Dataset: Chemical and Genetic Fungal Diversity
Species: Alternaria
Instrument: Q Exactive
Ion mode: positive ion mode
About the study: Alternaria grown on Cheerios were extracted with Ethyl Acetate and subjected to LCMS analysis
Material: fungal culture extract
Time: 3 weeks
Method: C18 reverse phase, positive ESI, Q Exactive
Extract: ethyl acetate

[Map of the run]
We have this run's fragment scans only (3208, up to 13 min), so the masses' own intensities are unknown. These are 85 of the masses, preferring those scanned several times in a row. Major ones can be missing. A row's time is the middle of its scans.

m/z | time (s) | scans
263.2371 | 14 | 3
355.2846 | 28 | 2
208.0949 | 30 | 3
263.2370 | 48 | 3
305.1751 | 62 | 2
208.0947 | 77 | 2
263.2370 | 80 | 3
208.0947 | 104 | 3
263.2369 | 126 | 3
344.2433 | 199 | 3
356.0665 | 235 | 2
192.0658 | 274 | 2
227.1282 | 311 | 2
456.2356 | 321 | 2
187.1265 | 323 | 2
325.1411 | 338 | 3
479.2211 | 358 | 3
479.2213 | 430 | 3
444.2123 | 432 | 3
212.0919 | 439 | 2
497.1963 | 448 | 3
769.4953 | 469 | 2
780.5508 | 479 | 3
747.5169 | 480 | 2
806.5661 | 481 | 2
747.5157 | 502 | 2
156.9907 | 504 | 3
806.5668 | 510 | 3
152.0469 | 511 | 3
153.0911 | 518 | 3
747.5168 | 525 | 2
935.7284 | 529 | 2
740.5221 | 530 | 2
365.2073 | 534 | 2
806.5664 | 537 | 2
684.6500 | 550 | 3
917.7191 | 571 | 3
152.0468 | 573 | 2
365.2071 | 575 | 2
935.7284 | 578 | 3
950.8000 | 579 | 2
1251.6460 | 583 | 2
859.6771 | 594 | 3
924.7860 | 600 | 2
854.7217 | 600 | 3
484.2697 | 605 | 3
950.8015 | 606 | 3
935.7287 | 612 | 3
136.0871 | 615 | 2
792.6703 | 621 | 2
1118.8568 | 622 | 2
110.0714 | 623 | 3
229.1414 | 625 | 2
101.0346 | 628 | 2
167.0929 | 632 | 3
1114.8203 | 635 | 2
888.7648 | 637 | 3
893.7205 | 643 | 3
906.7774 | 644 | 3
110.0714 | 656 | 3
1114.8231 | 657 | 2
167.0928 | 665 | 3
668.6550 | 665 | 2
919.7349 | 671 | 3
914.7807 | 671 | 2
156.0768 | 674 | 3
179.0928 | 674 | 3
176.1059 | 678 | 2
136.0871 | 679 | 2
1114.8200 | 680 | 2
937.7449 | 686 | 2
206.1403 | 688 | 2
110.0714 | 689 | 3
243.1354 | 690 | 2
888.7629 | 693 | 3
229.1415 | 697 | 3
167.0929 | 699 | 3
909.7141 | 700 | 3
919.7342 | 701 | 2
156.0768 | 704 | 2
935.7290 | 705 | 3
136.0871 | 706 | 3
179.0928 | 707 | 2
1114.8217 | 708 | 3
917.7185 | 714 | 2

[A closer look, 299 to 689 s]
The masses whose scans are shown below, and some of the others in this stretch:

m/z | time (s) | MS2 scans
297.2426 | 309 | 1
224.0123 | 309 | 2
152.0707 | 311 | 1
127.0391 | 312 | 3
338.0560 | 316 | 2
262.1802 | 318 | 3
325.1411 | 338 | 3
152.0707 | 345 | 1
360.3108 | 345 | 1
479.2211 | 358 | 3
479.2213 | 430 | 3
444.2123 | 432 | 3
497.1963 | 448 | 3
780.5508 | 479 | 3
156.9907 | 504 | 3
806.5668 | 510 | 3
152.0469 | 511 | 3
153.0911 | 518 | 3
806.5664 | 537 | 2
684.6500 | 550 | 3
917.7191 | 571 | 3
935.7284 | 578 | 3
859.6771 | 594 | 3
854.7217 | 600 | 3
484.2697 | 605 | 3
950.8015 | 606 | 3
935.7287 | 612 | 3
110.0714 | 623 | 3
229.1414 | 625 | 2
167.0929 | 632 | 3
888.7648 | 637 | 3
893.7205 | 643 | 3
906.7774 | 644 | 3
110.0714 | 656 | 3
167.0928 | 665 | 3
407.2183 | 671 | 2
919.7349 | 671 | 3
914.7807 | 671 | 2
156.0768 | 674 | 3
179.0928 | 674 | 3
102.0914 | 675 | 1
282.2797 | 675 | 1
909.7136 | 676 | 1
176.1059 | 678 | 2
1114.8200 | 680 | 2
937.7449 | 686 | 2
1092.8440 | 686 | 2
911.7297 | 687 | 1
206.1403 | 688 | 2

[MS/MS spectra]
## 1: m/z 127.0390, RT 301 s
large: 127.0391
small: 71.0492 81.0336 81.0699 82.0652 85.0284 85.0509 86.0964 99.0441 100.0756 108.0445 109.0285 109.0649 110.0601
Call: Mass differences fit H2O to 109.0285, CO to 99.0441, C2H2O to 85.0284, CH2O2 to 81.0336. By mass alone: 109.0285 C6H5O2+, 99.0441 C5H7O2+, 85.0284 C4H5O2+, 81.0336 C5H5O+, 71.0492 C4H7O+.

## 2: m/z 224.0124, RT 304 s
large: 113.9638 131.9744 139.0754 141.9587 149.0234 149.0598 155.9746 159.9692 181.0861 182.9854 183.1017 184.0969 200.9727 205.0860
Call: Likely iron adduct ion: FeC7H10N3O2+.

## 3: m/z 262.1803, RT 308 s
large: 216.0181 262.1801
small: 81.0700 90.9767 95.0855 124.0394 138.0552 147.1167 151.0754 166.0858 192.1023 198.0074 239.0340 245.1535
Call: Likely formula C16H23NO2 ([M+H]+, ion C16H24NO2+). This scan alone may not settle the call.
Annotated peaks:
  262.1801: C16H24NO2+ (precursor)
  245.1535: C16H21O2+ (loss of NH3)
  192.1023: C11H14NO2+ (loss of C5H10)
  166.0858: C9H12NO2+ (loss of C7H12)
  151.0754: C9H11O2+
  147.1167: C11H15+
  138.0552: C7H8NO2+
  124.0394: C6H6NO2+
  95.0855: C7H11+
  81.0700: C6H9+

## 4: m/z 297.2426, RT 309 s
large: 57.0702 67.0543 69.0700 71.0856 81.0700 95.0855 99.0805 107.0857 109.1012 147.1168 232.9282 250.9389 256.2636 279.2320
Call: The ion is C18H33O3+.
Annotated peaks:
  279.2320: C18H31O2+ (loss of H2O)
  147.1168: C11H15+
  109.1012: C8H13+
  107.0857: C8H11+
  99.0805: C6H11O+
  95.0855: C7H11+
  81.0700: C6H9+
  71.0856: C5H11+
  69.0700: C5H9+
  67.0543: C5H7+
  57.0702: C4H9+

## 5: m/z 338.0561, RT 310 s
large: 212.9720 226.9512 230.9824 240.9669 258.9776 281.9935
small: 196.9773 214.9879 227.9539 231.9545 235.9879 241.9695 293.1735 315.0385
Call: Likely inorganic or metal-containing ion.

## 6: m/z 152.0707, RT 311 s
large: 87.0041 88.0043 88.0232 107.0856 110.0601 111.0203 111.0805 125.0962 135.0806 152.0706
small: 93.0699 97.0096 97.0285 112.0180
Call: Likely formula C8H9NO2 ([M+H]+, ion C8H10NO2+). Much of the strong signal is not assigned to this ion.

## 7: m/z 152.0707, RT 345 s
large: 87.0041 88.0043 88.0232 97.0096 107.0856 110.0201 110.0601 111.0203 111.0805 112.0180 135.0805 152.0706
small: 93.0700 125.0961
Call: Likely formula C8H9NO2 ([M+H]+, ion C8H10NO2+). Much of the strong signal is not assigned to this ion.

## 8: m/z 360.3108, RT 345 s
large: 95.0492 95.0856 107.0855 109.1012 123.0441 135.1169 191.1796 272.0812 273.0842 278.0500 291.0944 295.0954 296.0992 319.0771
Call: Tentative composition C20H42NO4+. This ion alone may not settle the call. Much of the strong signal is not assigned to this ion.

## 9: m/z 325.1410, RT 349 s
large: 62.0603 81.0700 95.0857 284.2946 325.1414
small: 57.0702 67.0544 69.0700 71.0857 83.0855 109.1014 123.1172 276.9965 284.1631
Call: The ion is C18H22NaO4+. This ion alone may not settle the call.

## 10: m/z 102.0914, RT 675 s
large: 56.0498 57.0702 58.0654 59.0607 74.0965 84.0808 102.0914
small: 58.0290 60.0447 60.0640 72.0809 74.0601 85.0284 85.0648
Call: The ion is C5H12NO+.
Annotated peaks:
  102.0914: C5H12NO+ (precursor)
  84.0808: C5H10N+ (loss of H2O)
  74.0965: C4H12N+ (loss of CO)
  72.0809: C4H10N+ (loss of CH2O)
  60.0447: C2H6NO+ (loss of C3H6)
  58.0654: C3H8N+ (loss of C2H4O)
  58.0290: C2H4NO+ (loss of C3H8)
  57.0702: C4H9+ (loss of CH3NO)
  56.0498: C3H6N+ (loss of C2H6O)

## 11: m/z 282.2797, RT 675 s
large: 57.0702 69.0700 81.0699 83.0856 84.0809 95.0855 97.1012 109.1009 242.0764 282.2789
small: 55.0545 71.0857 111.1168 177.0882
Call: The ion is C18H36NO+. Class: Fatty Acyls. Possibly formed in the source.
Annotated peaks:
  282.2789: C18H36NO+ (precursor)
  111.1168: C8H15+
  109.1009: C8H13+
  97.1012: C7H13+
  95.0855: C7H11+
  84.0809: C5H10N+
  83.0856: C6H11+
  81.0699: C6H9+
  71.0857: C5H11+
  69.0700: C5H9+
  57.0702: C4H9+
  55.0545: C4H7+

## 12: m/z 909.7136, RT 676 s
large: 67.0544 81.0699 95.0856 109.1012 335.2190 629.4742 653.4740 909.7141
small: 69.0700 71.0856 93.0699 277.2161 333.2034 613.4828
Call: Tentative composition C55H98NaO8+.
Annotated peaks:
  909.7141: C55H98NaO8+ (precursor)
  653.4740: C39H66NaO6+
  629.4742: C37H66NaO6+
  613.4828: C39H65O5+
  335.2190: C18H32NaO4+
  333.2034: C18H30NaO4+
  277.2161: C18H29O2+
  109.1012: C8H13+
  95.0856: C7H11+
  93.0699: C7H9+
  81.0699: C6H9+
  71.0856: C5H11+
  69.0700: C5H9+
  67.0544: C5H7+

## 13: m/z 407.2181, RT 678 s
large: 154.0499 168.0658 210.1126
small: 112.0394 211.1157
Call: By mass alone: 168.0658 C8H10NO3+, 154.0499 C7H8NO3+. Formula candidates: C21H31N2O6+ 0.47.

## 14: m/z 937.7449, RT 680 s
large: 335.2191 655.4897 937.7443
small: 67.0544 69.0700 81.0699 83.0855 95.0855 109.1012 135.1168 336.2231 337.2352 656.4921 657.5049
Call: Tentative composition C57H102NaO8+.
Annotated peaks:
  937.7443: C57H102NaO8+ (precursor)
  657.5049: C39H70NaO6+
  655.4897: C39H68NaO6+
  337.2352: C18H34NaO4+
  335.2191: C18H32NaO4+
  135.1168: C10H15+
  109.1012: C8H13+
  95.0855: C7H11+
  83.0855: C6H11+
  81.0699: C6H9+
  69.0700: C5H9+
  67.0544: C5H7+

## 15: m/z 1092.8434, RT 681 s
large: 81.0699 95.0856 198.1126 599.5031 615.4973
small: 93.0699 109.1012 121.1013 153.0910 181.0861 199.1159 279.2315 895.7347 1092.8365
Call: By mass alone: 153.0910 C9H13O2+, 109.1012 C8H13+, 95.0856 C7H11+, 93.0699 C7H9+, 81.0699 C6H9+.

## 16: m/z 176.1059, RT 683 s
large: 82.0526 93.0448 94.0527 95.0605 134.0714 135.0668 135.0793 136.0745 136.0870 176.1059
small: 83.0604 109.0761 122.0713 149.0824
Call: By mass alone: 149.0824 C7H9N4+, 136.0870 C7H10N3+, 135.0668 C6H7N4+, 134.0714 C7H8N3+, 122.0713 C6H8N3+, 109.0761 C6H9N2+.

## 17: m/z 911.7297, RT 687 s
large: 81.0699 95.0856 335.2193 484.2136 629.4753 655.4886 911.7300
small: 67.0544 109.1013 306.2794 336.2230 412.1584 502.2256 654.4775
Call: Tentative composition C52H99N2O10+.
Annotated peaks:
  911.7300: C52H99N2O10+ (precursor)
  655.4886: C36H67N2O8+
  629.4753: C34H65N2O8+
  306.2794: C20H36NO+
  109.1013: C8H13+
  95.0856: C7H11+
  81.0699: C6H9+
  67.0544: C5H7+

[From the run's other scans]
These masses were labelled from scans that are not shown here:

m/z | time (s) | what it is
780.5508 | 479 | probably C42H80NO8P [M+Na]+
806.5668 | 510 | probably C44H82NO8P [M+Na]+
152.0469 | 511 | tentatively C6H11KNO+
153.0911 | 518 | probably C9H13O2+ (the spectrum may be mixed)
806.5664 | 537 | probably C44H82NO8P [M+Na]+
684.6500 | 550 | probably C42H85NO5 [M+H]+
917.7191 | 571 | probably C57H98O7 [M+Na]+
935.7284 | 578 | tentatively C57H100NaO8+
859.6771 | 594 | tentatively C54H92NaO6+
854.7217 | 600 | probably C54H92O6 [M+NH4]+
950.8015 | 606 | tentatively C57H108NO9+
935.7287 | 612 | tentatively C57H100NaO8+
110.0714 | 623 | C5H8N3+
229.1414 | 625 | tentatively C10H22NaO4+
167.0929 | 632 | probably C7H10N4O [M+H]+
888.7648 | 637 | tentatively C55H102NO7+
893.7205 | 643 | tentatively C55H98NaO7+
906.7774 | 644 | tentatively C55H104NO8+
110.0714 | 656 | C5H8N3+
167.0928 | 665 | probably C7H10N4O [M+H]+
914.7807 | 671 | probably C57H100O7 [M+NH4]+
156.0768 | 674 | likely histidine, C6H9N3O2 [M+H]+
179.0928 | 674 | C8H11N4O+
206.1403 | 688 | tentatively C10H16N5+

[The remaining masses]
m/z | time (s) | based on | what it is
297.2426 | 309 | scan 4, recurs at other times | C18H33O3+ (perhaps background, or a peak's tail)
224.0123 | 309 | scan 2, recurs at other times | probably an iron adduct ion (perhaps background, or a peak's tail)
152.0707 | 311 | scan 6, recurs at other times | probably C8H9NO2 [M+H]+ (the spectrum may be mixed) (perhaps background, or a peak's tail)
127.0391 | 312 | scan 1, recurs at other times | not assigned (perhaps background, or a peak's tail)
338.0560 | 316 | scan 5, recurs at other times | probably an inorganic or metal-containing ion (perhaps background, or a peak's tail)
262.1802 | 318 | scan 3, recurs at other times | probably C16H23NO2 [M+H]+ (perhaps background, or a peak's tail)
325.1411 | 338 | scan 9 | probably C18H22NaO4+
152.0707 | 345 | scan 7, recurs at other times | probably C8H9NO2 [M+H]+ (the spectrum may be mixed) (perhaps background, or a peak's tail)
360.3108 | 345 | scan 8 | tentatively C20H42NO4+ (the spectrum may be mixed)
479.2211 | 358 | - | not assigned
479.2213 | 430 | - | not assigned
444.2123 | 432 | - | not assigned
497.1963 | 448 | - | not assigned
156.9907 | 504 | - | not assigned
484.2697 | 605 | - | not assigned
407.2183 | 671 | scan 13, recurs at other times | not assigned (perhaps background, or a peak's tail)
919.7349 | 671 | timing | probably [M+Na]+ of the molecule that gives 914.7807 (C57H100O7)
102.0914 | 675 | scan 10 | C5H12NO+
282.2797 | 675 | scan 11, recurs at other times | C18H36NO+ (perhaps background, or a peak's tail)
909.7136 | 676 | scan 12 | tentatively C55H98NaO8+
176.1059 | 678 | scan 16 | not assigned
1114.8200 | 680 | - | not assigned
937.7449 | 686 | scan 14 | tentatively C57H102NaO8+
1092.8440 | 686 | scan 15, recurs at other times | not assigned (perhaps background, or a peak's tail)
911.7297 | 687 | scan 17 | tentatively C52H99N2O10+

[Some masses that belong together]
- At 671 s, 2 masses probably come from one molecule, C57H100O7: 914.7807 [M+NH4]+ and 919.7349 [M+Na]+.